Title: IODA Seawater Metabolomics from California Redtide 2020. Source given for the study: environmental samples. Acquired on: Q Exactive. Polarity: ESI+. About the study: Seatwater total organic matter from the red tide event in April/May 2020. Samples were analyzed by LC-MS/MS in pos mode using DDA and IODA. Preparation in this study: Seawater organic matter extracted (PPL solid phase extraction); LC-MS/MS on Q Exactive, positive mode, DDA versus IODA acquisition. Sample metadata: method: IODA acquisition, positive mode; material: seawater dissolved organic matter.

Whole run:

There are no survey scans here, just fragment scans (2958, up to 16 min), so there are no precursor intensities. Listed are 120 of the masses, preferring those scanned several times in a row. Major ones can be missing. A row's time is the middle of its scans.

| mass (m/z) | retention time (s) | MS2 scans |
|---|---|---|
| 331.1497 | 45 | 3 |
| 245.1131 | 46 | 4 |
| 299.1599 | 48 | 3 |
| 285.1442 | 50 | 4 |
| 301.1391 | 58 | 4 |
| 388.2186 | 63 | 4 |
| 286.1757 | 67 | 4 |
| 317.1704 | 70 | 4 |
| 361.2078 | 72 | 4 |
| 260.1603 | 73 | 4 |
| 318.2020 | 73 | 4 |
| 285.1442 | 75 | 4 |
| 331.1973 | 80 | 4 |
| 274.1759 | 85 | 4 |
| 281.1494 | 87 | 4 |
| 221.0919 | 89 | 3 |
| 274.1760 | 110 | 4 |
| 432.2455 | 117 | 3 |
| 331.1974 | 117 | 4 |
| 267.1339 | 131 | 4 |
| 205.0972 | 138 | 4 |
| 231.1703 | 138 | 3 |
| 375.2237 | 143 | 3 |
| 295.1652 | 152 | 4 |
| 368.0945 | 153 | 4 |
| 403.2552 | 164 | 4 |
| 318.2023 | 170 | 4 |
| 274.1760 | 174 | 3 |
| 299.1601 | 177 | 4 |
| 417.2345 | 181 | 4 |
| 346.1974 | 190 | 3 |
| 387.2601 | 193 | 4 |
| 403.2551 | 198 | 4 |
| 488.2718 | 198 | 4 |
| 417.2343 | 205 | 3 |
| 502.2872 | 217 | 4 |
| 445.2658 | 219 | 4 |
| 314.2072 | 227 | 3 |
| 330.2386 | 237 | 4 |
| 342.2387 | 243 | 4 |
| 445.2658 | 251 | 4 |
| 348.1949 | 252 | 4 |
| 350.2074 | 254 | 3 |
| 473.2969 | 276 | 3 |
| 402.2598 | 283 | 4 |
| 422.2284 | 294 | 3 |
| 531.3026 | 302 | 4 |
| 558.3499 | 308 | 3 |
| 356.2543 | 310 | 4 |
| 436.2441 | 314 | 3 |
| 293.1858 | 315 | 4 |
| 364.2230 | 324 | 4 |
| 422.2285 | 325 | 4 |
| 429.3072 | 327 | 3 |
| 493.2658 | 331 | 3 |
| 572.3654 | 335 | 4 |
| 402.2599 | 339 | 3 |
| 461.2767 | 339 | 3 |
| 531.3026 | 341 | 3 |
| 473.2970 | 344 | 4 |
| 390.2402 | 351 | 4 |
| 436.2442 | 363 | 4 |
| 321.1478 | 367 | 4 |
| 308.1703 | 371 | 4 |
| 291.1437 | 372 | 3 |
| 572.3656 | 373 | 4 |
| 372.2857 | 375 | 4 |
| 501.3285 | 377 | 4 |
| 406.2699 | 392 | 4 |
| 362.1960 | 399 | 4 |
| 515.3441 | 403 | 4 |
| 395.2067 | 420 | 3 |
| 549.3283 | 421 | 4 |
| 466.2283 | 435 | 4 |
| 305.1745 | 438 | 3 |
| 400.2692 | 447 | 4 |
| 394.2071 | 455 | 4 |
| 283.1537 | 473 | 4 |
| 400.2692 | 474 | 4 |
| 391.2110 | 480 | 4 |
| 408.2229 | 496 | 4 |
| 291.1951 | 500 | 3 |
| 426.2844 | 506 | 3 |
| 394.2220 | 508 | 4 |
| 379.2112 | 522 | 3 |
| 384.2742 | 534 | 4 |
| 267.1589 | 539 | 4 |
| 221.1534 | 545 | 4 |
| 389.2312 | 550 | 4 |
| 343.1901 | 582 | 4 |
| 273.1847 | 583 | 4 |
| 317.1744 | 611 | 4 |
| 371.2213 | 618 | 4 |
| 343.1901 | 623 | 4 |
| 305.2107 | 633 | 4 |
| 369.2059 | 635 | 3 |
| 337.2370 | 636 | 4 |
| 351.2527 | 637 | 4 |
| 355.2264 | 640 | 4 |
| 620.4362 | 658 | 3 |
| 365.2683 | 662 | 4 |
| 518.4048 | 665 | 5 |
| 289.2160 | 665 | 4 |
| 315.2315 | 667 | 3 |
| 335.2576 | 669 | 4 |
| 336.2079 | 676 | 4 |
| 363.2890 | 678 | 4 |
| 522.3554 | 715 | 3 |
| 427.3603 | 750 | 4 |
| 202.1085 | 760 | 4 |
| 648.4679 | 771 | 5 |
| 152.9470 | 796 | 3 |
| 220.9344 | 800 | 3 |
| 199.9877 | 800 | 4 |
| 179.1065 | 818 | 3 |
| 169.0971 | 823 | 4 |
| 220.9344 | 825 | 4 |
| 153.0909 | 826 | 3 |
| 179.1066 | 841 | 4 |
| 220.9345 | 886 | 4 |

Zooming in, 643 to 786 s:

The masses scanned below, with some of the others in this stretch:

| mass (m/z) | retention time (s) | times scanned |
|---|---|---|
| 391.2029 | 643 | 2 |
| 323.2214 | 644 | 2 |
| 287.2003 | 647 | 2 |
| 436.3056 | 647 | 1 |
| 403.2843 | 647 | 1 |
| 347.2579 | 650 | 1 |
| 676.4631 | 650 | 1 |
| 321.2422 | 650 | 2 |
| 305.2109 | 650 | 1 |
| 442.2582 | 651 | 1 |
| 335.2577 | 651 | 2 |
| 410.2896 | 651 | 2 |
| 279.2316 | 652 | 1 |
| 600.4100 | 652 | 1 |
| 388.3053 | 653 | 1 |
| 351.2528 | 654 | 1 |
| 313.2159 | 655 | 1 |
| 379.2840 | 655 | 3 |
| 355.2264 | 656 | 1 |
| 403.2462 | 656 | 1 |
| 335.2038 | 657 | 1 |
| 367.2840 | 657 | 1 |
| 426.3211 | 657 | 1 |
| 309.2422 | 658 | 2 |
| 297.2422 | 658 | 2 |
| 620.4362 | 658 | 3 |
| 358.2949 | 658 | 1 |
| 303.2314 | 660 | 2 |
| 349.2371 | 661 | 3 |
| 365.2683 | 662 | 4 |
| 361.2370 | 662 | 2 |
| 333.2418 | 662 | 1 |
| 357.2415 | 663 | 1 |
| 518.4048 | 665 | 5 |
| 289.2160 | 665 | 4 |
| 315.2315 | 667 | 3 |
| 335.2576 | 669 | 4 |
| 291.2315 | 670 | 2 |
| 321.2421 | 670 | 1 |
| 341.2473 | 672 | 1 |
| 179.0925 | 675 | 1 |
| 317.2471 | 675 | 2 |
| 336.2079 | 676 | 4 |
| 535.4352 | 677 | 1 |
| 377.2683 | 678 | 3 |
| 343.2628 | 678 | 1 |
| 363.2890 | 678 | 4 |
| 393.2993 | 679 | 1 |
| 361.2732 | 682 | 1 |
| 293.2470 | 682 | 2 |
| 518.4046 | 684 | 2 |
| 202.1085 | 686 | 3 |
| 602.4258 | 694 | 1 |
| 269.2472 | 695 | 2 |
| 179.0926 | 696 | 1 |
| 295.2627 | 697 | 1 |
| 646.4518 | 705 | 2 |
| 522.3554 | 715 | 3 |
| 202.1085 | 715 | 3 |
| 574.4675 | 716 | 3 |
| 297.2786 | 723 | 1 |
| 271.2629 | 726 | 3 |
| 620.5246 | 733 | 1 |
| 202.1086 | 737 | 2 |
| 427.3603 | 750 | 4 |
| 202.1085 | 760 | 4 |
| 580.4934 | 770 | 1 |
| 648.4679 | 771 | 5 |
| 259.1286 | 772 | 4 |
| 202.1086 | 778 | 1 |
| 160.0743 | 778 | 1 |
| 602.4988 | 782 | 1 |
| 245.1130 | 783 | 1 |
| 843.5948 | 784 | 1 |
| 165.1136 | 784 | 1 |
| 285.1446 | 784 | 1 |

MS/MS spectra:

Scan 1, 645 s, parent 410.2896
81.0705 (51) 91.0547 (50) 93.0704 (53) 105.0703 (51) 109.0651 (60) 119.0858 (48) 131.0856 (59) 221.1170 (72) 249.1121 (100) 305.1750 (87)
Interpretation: Tentative composition C23H40NO5+. Confidence 0.74.
Fragment ions: 81.0705: C6H9+; 91.0547: C7H7+; 93.0704: C7H9+; 105.0703: C8H9+; 109.0651: C7H9O+; 119.0858: C9H11+; 131.0856: C10H11+; 221.1170: C13H17O3+

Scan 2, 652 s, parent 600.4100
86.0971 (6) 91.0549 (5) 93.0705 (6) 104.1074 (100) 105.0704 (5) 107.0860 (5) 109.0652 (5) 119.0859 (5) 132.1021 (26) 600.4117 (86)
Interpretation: Candidate ion formulas, none certain: C32H58NO9+, score 0.70. Under C32H58NO9+: fragment formulas: 119.0859 C9H11+, 109.0652 C7H9O+, 107.0860 C8H11+, 105.0704 C8H9+, 93.0705 C7H9+, 91.0549 C7H7+.

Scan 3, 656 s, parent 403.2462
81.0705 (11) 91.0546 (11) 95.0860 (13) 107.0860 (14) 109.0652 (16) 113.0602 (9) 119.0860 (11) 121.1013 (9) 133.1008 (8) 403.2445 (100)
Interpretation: Tentative composition C22H36NaO5+. Another ion of the same compound would help confirm this. Confidence 0.57.
Fragment ions: 81.0705: C6H9+; 91.0546: C7H7+; 95.0860: C7H11+; 107.0860: C8H11+; 109.0652: C7H9O+; 113.0602: C6H9O2+; 119.0860: C9H11+; 121.1013: C9H13+; 133.1008: C10H13+; 403.2445: C22H36NaO5+ (precursor)

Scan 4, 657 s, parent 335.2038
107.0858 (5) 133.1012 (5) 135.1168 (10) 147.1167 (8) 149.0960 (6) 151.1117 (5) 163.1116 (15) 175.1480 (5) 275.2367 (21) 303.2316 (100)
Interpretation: Candidate ion formulas, none certain: C20H31O2S+, score 0.36. Fragments with one fitting formula: 163.1116 C11H15O+, 151.1117 C10H15O+, 149.0960 C10H13O+, 147.1167 C11H15+, 135.1168 C10H15+, 133.1012 C10H13+.

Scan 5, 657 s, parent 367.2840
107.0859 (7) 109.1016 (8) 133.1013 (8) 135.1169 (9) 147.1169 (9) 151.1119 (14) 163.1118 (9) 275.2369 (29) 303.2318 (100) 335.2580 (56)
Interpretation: The ion is C22H39O4+. Confidence 0.98.
Fragment ions: 107.0859: C8H11+; 109.1016: C8H13+; 133.1013: C10H13+; 135.1169: C10H15+; 147.1169: C11H15+; 151.1119: C10H15O+; 163.1118: C11H15O+; 275.2369: C19H31O+ (C3H8O3 lost); 303.2318: C20H31O2+; 335.2580: C21H35O3+ (CH4O lost)

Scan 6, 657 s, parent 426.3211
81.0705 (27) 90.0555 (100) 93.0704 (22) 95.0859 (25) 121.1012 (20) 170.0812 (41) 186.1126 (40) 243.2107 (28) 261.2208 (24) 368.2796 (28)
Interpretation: The ion is C24H44NO5+. Confidence 0.96.
Fragment ions: 81.0705: C6H9+; 90.0555: C3H8NO2+; 93.0704: C7H9+; 95.0859: C7H11+; 121.1012: C9H13+; 170.0812: C8H12NO3+; 186.1126: C9H16NO3+; 261.2208: C18H29O+; 368.2796: C21H38NO4+ (C3H6O lost)

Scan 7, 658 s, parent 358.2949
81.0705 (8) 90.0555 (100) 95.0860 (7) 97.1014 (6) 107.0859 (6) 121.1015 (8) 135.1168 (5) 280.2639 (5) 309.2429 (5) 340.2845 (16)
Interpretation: The ion is C20H40NO4+. Confidence 1.00. Class: Carboxylic acids and derivatives.
Fragment ions: 81.0705: C6H9+; 90.0555: C3H8NO2+; 95.0860: C7H11+; 97.1014: C7H13+; 107.0859: C8H11+; 121.1015: C9H13+; 135.1168: C10H15+; 280.2639: C18H34NO+ (C2H6O3 lost); 309.2429: C19H33O3+; 340.2845: C20H38NO3+ (H2O lost)

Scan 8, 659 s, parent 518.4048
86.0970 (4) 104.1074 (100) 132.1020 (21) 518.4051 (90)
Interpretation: [M+H]+ of C28H55NO7; a weak lead is LDGCC 18:0, CCCCCCCCCCCCCCCCCC(=O)OCC(O)COC(OCC[N+](C)(C)C)C(=O)[O-] or something close to it. Confidence 0.61.
Fragment ions: 86.0970: C5H12N+; 104.1074: C5H14NO+; 132.1020: C6H14NO2+; 518.4051: C28H56NO7+ (precursor)

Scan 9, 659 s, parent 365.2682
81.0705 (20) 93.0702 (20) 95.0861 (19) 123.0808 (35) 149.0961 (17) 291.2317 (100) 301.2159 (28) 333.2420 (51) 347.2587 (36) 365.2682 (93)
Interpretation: The ion is C22H37O4+. Confidence 0.99.
Fragment ions: 81.0705: C6H9+; 93.0702: C7H9+; 95.0861: C7H11+; 123.0808: C8H11O+; 149.0961: C10H13O+; 291.2317: C19H31O2+ (C3H6O2 lost); 301.2159: C20H29O2+; 333.2420: C21H33O3+ (CH4O lost); 347.2587: C22H35O3+ (H2O lost); 365.2682: C22H37O4+ (precursor)

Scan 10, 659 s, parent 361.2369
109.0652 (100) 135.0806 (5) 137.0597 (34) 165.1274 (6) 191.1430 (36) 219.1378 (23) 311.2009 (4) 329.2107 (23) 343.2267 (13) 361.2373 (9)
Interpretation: The ion is C22H33O4+. Confidence 1.00.
Fragment ions: 109.0652: C7H9O+; 135.0806: C9H11O+; 137.0597: C8H9O2+; 165.1274: C11H17O+; 191.1430: C13H19O+; 219.1378: C14H19O2+; 311.2009: C21H27O2+; 329.2107: C21H29O3+ (CH4O lost); 343.2267: C22H31O3+ (H2O lost); 361.2373: C22H33O4+ (precursor)

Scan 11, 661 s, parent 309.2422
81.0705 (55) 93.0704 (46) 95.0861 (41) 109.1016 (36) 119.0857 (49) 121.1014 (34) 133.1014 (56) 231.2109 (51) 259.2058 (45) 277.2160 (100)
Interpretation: The ion is C19H33O3+. Confidence 0.99. Class: Fatty Acyls. May be an in-source fragment.
Fragment ions: 81.0705: C6H9+; 93.0704: C7H9+; 95.0861: C7H11+; 109.1016: C8H13+; 119.0857: C9H11+; 121.1014: C9H13+; 133.1014: C10H13+; 231.2109: C17H27+ (C2H6O3 lost); 259.2058: C18H27O+; 277.2160: C18H29O2+ (CH4O lost)

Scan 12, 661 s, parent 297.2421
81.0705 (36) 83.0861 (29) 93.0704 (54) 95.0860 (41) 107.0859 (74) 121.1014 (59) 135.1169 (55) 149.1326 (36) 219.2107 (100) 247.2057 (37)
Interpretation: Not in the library, but it fragments like FA 16:1 methyl ester offset by +27.9949 = +CO. (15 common, 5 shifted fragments) Likely C18H32O3, observed as [M+H]+. The formula is firmer than the structure.
Fragment ions: 81.0705: C6H9+; 83.0861: C6H11+; 93.0704: C7H9+; 95.0860: C7H11+; 107.0859: C8H11+; 121.1014: C9H13+; 135.1169: C10H15+; 149.1326: C11H17+; 219.2107: C16H27+ (C2H6O3 lost); 247.2057: C17H27O+

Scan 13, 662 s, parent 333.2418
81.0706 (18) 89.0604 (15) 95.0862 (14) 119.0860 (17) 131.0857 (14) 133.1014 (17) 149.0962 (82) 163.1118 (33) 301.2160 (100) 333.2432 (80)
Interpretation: The ion is C21H33O3+. Confidence 1.00.
Fragment ions: 81.0706: C6H9+; 95.0862: C7H11+; 119.0860: C9H11+; 131.0857: C10H11+; 133.1014: C10H13+; 149.0962: C10H13O+; 163.1118: C11H15O+; 301.2160: C20H29O2+ (CH4O lost); 333.2432: C21H33O3+ (precursor)

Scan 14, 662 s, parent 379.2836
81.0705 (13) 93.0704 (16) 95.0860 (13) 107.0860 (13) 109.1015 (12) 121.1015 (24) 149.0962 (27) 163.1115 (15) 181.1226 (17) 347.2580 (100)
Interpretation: The ion is C23H39O4+. Confidence 0.99.
Fragment ions: 81.0705: C6H9+; 93.0704: C7H9+; 95.0860: C7H11+; 107.0860: C8H11+; 109.1015: C8H13+; 121.1015: C9H13+; 149.0962: C10H13O+; 163.1115: C11H15O+; 181.1226: C11H17O2+; 347.2580: C22H35O3+ (CH4O lost)

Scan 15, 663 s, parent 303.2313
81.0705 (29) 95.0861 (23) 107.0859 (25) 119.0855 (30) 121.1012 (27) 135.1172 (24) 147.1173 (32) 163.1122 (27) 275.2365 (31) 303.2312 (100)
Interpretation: The ion is C20H31O2+. Confidence 1.00.
Fragment ions: 81.0705: C6H9+; 95.0861: C7H11+; 107.0859: C8H11+; 119.0855: C9H11+; 121.1012: C9H13+; 135.1172: C10H15+; 147.1173: C11H15+; 163.1122: C11H15O+; 275.2365: C19H31O+ (CO lost); 303.2312: C20H31O2+ (precursor)

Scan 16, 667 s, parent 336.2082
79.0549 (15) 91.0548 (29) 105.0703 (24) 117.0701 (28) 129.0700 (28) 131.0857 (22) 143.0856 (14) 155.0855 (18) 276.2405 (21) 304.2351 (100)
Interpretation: Fragments with one fitting formula: 155.0855 C12H11+, 143.0856 C11H11+, 131.0857 C10H11+, 129.0700 C10H9+, 117.0701 C9H9+, 105.0703 C8H9+, 91.0548 C7H7+. Possible markers: 91.0548 (benzyl or tropylium).

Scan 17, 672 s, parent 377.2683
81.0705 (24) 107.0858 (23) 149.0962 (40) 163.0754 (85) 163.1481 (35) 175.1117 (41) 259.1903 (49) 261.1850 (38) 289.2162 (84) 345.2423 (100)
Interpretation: The ion is C23H37O4+. Confidence 0.99.
Fragment ions: 81.0705: C6H9+; 107.0858: C8H11+; 149.0962: C10H13O+; 163.0754: C10H11O2+; 163.1481: C12H19+; 175.1117: C12H15O+; 259.1903: C14H27O4+; 261.1850: C17H25O2+; 289.2162: C19H29O2+ (C4H8O2 lost); 345.2423: C22H33O3+ (CH4O lost)

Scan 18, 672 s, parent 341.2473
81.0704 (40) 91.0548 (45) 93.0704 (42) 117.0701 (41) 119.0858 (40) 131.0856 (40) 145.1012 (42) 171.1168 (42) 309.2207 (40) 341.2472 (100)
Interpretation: The ion is C23H33O2+. Confidence 0.99.
Fragment ions: 81.0704: C6H9+; 91.0548: C7H7+; 93.0704: C7H9+; 117.0701: C9H9+; 119.0858: C9H11+; 131.0856: C10H11+; 145.1012: C11H13+; 171.1168: C13H15+; 309.2207: C22H29O+ (CH4O lost); 341.2472: C23H33O2+ (precursor)

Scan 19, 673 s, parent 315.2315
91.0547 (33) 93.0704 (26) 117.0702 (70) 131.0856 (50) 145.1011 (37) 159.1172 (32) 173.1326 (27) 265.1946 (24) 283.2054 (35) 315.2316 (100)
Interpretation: A weak lead: FA 20:5;O methyl ester, C21H32O3, [M+H-H2O]+. Confidence 0.84.
Fragment ions: 91.0547: C7H7+; 93.0704: C7H9+; 117.0702: C9H9+; 131.0856: C10H11+; 145.1011: C11H13+; 159.1172: C12H15+; 173.1326: C13H17+; 265.1946: C20H25+; 283.2054: C20H27O+ (CH4O lost); 315.2316: C21H31O2+ (precursor)

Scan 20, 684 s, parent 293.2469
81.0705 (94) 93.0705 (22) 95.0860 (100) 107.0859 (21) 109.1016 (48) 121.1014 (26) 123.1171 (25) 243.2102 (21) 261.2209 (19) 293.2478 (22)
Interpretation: A weak lead: FA 18:3 methyl ester, C19H32O2, [M+H]+. Confidence 0.53.
Fragment ions: 81.0705: C6H9+; 93.0705: C7H9+; 95.0860: C7H11+; 107.0859: C8H11+; 109.1016: C8H13+; 121.1014: C9H13+; 123.1171: C9H15+; 243.2102: C18H27+; 261.2209: C18H29O+ (CH4O lost); 293.2478: C19H33O2+ (precursor)

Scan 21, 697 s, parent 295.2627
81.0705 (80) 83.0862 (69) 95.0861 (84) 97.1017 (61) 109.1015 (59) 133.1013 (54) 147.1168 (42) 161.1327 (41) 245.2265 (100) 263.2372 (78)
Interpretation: A weak lead: FA 18:1;O methyl ester, C19H36O3, [M+H-H2O]+. Confidence 0.64.
Fragment ions: 81.0705: C6H9+; 83.0862: C6H11+; 95.0861: C7H11+; 97.1017: C7H13+; 109.1015: C8H13+; 133.1013: C10H13+; 147.1168: C11H15+; 161.1327: C12H17+; 245.2265: C18H29+; 263.2372: C18H31O+ (CH4O lost)

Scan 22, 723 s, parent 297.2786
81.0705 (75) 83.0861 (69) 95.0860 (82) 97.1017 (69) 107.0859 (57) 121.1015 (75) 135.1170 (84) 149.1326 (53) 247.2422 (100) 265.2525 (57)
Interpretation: C19H37O2+; most likely C19H36O2 as [M+H]+. No structure assigned. Confidence 0.84. Class: Fatty Acyls.
Fragment ions: 81.0705: C6H9+; 83.0861: C6H11+; 95.0860: C7H11+; 97.1017: C7H13+; 107.0859: C8H11+; 121.1015: C9H13+; 135.1170: C10H15+; 149.1326: C11H17+; 247.2422: C18H31+; 265.2525: C18H33O+ (CH4O lost)

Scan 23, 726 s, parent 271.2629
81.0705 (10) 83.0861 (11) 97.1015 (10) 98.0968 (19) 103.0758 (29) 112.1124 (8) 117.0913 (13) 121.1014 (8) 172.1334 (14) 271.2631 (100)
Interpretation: Fragments with one fitting formula: 117.0913 C6H13O2+, 103.0758 C5H11O2+, 97.1015 C7H13+.

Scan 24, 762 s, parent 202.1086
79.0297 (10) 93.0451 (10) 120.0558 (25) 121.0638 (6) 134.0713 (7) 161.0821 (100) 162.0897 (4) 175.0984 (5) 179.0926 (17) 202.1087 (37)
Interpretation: The ion is C10H12N5+. Confidence 0.99.
Fragment ions: 79.0297: C4H3N2+; 93.0451: C5H5N2+; 120.0558: C6H6N3+ (C4H6N2 lost); 134.0713: C7H8N3+ (C3H4N2 lost); 161.0821: C8H9N4+ (C2H3N lost); 175.0984: C9H11N4+ (HCN lost); 202.1087: C10H12N5+ (precursor)

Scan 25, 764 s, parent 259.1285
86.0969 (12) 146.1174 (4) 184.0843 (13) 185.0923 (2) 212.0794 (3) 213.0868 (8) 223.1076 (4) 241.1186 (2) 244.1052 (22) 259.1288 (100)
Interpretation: C11H19N2O5+; most likely C11H18N2O5 as [M+H]+. No structure assigned. Confidence 0.97.
Fragment ions: 86.0969: C5H12N+; 146.1174: C7H16NO2+; 184.0843: C8H12N2O3+•; 185.0923: C8H13N2O3+ (C3H6O2 lost); 212.0794: C9H12N2O4+•; 213.0868: C9H13N2O4+ (C2H6O lost); 223.1076: C11H15N2O3+ (2 H2O lost); 241.1186: C11H17N2O4+ (H2O lost); 244.1052: C10H16N2O5+•; 259.1288: C11H19N2O5+ (precursor)
Structure candidates for C11H18N2O5 [M+H]+, most likely first: aplysiapalythine C, CN=C1CC(O)(CO)CC(NCC(=O)O)=C1OC 0.29; COC1=C(NC=C(O)CO)CC(O)(CO)CC1=N (in silico) 0.06; something else 0.65

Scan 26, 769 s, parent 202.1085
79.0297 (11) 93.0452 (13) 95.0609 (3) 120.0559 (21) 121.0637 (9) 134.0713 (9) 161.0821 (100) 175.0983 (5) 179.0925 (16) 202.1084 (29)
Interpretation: The ion is C10H12N5+. Confidence 0.99.
Fragment ions: 79.0297: C4H3N2+; 93.0452: C5H5N2+; 120.0559: C6H6N3+ (C4H6N2 lost); 134.0713: C7H8N3+ (C3H4N2 lost); 161.0821: C8H9N4+ (C2H3N lost); 175.0983: C9H11N4+ (HCN lost); 202.1084: C10H12N5+ (precursor)

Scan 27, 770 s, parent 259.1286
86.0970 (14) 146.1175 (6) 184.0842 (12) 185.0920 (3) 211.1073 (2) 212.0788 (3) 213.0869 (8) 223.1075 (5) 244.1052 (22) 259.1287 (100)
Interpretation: C11H19N2O5+; most likely C11H18N2O5 as [M+H]+. No structure assigned. Confidence 0.97.
Fragment ions: 86.0970: C5H12N+; 146.1175: C7H16NO2+; 184.0842: C8H12N2O3+•; 185.0920: C8H13N2O3+ (C3H6O2 lost); 211.1073: C10H15N2O3+ (CH4O2 lost); 212.0788: C9H12N2O4+•; 213.0869: C9H13N2O4+ (C2H6O lost); 223.1075: C11H15N2O3+ (2 H2O lost); 244.1052: C10H16N2O5+•; 259.1287: C11H19N2O5+ (precursor)
Structure candidates for C11H18N2O5 [M+H]+, most likely first: aplysiapalythine C, CN=C1CC(O)(CO)CC(NCC(=O)O)=C1OC 0.29; COC1=C(NC=C(O)CO)CC(O)(CO)CC1=N (in silico) 0.06; something else 0.65

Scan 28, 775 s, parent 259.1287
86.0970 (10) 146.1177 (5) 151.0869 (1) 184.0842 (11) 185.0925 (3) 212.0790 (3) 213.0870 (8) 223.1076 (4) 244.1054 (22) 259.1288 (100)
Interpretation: C11H19N2O5+; most likely C11H18N2O5 as [M+H]+. No structure assigned. Confidence 0.98.
Fragment ions: 86.0970: C5H12N+; 146.1177: C7H16NO2+; 151.0869: C8H11N2O+; 184.0842: C8H12N2O3+•; 185.0925: C8H13N2O3+ (C3H6O2 lost); 212.0790: C9H12N2O4+•; 213.0870: C9H13N2O4+ (C2H6O lost); 223.1076: C11H15N2O3+ (2 H2O lost); 244.1054: C10H16N2O5+•; 259.1288: C11H19N2O5+ (precursor)
Structure candidates for C11H18N2O5 [M+H]+, most likely first: aplysiapalythine C, CN=C1CC(O)(CO)CC(NCC(=O)O)=C1OC 0.29; COC1=C(NC=C(O)CO)CC(O)(CO)CC1=N (in silico) 0.06; something else 0.65

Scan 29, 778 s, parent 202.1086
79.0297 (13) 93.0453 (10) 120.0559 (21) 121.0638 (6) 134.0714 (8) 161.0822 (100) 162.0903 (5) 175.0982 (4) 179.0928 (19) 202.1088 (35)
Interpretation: The ion is C10H12N5+. Confidence 0.99.
Fragment ions: 79.0297: C4H3N2+; 93.0453: C5H5N2+; 120.0559: C6H6N3+ (C4H6N2 lost); 134.0714: C7H8N3+ (C3H4N2 lost); 161.0822: C8H9N4+ (C2H3N lost); 175.0982: C9H11N4+ (HCN lost); 202.1088: C10H12N5+ (precursor)

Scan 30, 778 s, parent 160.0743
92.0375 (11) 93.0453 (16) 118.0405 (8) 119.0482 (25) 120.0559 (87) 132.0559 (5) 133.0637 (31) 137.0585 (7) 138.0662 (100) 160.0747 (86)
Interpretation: Losses from the precursor: HCN to 133.0637. Fragments with one fitting formula: 120.0559 C6H6N3+, 118.0405 C6H4N3+, 93.0453 C5H5N2+.

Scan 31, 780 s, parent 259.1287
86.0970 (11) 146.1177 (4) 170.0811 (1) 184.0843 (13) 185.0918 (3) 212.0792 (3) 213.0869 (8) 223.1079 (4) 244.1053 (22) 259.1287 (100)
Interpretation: C11H19N2O5+; most likely C11H18N2O5 as [M+H]+. No structure assigned. Confidence 0.98.
Fragment ions: 86.0970: C5H12N+; 146.1177: C7H16NO2+; 170.0811: C8H12NO3+ (C3H7NO2 lost); 184.0843: C8H12N2O3+•; 185.0918: C8H13N2O3+ (C3H6O2 lost); 212.0792: C9H12N2O4+•; 213.0869: C9H13N2O4+ (C2H6O lost); 223.1079: C11H15N2O3+ (2 H2O lost); 244.1053: C10H16N2O5+•; 259.1287: C11H19N2O5+ (precursor)
Structure candidates for C11H18N2O5 [M+H]+, most likely first: aplysiapalythine C, CN=C1CC(O)(CO)CC(NCC(=O)O)=C1OC 0.29; COC1=C(NC=C(O)CO)CC(O)(CO)CC1=N (in silico) 0.06; something else 0.65

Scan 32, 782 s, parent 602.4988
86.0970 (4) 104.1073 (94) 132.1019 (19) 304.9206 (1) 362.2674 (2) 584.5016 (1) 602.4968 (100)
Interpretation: Tentative composition C34H68NO7+. Confidence 0.67.
Fragment ions: 86.0970: C5H12N+; 104.1073: C5H14NO+; 132.1019: C6H14NO2+; 602.4968: C34H68NO7+ (precursor)

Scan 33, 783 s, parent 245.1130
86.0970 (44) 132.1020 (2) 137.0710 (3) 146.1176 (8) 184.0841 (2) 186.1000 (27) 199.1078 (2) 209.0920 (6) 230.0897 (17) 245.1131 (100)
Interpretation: Likely palythine, COC1C(=N)CC(O)(CO)CC1=NCC(=O)O (C10H16N2O5, [M+H]+). Confidence 0.86. Class: Carboxylic acids and derivatives.
Fragment ions: 86.0970: C5H12N+; 132.1020: C6H14NO2+; 137.0710: C7H9N2O+; 146.1176: C7H16NO2+ (C3HNO3 lost); 199.1078: C9H15N2O3+ (CH2O2 lost); 209.0920: C10H13N2O3+ (2 H2O lost); 230.0897: C9H14N2O5+•; 245.1131: C10H17N2O5+ (precursor)
Structure candidates for C10H16N2O5 [M+H]+, most likely first: palythine, COC1C(=N)CC(O)(CO)CC1=NCC(=O)O 0.86; something else 0.14

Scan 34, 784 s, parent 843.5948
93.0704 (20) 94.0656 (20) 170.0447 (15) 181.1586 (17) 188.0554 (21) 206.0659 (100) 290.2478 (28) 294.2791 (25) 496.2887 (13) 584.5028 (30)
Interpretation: Fragments with one fitting formula: 94.0656 C6H8N+, 93.0704 C7H9+.

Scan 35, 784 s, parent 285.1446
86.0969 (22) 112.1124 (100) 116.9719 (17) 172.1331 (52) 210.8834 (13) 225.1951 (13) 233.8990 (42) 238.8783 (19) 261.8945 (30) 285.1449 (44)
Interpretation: Fragments with one fitting formula: 172.1331 C9H18NO2+, 112.1124 C7H14N+, 86.0969 C5H12N+. Possible markers: 86.0969 (leucine or isoleucine immonium).

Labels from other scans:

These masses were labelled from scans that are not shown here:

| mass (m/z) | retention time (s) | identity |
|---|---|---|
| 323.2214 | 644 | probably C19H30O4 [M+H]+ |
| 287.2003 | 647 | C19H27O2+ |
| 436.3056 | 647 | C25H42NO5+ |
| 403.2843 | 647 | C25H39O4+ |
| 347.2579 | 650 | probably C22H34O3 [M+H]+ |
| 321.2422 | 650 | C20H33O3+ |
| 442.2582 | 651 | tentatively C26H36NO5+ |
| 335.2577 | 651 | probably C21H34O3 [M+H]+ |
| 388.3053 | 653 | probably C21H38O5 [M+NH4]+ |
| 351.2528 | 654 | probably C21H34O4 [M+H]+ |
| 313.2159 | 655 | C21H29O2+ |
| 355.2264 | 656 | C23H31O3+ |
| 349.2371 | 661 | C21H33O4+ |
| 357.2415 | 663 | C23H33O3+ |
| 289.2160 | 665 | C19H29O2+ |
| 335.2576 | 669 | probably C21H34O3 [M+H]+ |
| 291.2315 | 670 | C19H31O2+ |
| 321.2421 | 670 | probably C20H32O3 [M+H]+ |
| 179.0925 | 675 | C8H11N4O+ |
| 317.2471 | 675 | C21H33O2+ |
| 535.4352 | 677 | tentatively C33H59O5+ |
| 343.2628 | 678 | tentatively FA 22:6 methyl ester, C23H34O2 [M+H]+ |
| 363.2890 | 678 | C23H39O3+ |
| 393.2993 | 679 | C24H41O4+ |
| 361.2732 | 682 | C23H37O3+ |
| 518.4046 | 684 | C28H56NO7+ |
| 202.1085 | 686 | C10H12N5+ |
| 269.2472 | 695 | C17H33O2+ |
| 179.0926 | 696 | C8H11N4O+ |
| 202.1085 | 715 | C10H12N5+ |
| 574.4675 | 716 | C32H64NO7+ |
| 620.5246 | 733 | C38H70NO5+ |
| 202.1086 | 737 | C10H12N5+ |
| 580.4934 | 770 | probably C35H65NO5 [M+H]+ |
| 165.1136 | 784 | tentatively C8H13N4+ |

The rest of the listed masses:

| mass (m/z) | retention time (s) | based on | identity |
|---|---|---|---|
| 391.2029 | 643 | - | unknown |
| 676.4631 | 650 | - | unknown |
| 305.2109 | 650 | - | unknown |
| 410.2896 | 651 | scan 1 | tentatively C23H40NO5+ |
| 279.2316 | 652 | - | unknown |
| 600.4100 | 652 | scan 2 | unknown |
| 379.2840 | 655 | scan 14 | C23H39O4+ |
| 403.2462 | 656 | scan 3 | tentatively C22H36NaO5+ |
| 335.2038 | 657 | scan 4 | unknown |
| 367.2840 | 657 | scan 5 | C22H39O4+ |
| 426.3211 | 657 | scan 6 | C24H44NO5+ |
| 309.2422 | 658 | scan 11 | C19H33O3+ |
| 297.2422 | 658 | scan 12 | probably C18H32O3 [M+H]+ |
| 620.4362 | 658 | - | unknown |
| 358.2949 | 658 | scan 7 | C20H40NO4+ |
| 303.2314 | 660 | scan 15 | C20H31O2+ |
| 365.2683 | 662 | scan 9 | C22H37O4+ |
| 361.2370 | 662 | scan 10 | C22H33O4+ |
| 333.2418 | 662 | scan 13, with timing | probably [M+H]+ of the molecule that gives 315.2315 (tentatively FA 20:5;O methyl ester) |
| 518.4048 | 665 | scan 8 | tentatively LDGCC 18:0 or an isomer, C28H55NO7 [M+H]+ |
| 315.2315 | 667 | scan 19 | tentatively FA 20:5;O methyl ester, C21H32O3 [M+H-H2O]+ |
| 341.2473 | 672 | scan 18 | C23H33O2+ |
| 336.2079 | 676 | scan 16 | unknown |
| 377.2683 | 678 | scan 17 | C23H37O4+ |
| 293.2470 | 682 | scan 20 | tentatively FA 18:3 methyl ester, C19H32O2 [M+H]+ |
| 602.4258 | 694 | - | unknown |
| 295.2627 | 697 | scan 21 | tentatively FA 18:1;O methyl ester, C19H36O3 [M+H-H2O]+ |
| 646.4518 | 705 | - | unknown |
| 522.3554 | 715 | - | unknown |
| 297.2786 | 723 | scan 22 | probably C19H36O2 [M+H]+ |
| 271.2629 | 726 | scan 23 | unknown |
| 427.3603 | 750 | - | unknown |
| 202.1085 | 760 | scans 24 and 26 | C10H12N5+ |
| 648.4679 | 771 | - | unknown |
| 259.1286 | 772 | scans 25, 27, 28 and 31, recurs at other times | probably C11H18N2O5 [M+H]+ (perhaps background, or a peak's tail) |
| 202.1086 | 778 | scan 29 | C10H12N5+ |
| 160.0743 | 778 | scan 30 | unknown |
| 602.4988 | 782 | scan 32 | tentatively C34H68NO7+ |
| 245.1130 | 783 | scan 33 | likely palythine, C10H16N2O5 [M+H]+ |
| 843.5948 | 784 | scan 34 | unknown |
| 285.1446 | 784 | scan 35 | unknown |

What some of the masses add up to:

- At 667 s, 2 masses probably come from one molecule, tentatively FA 20:5;O methyl ester (C21H32O3): 315.2315 [M+H-H2O]+ and 333.2418 [M+H]+.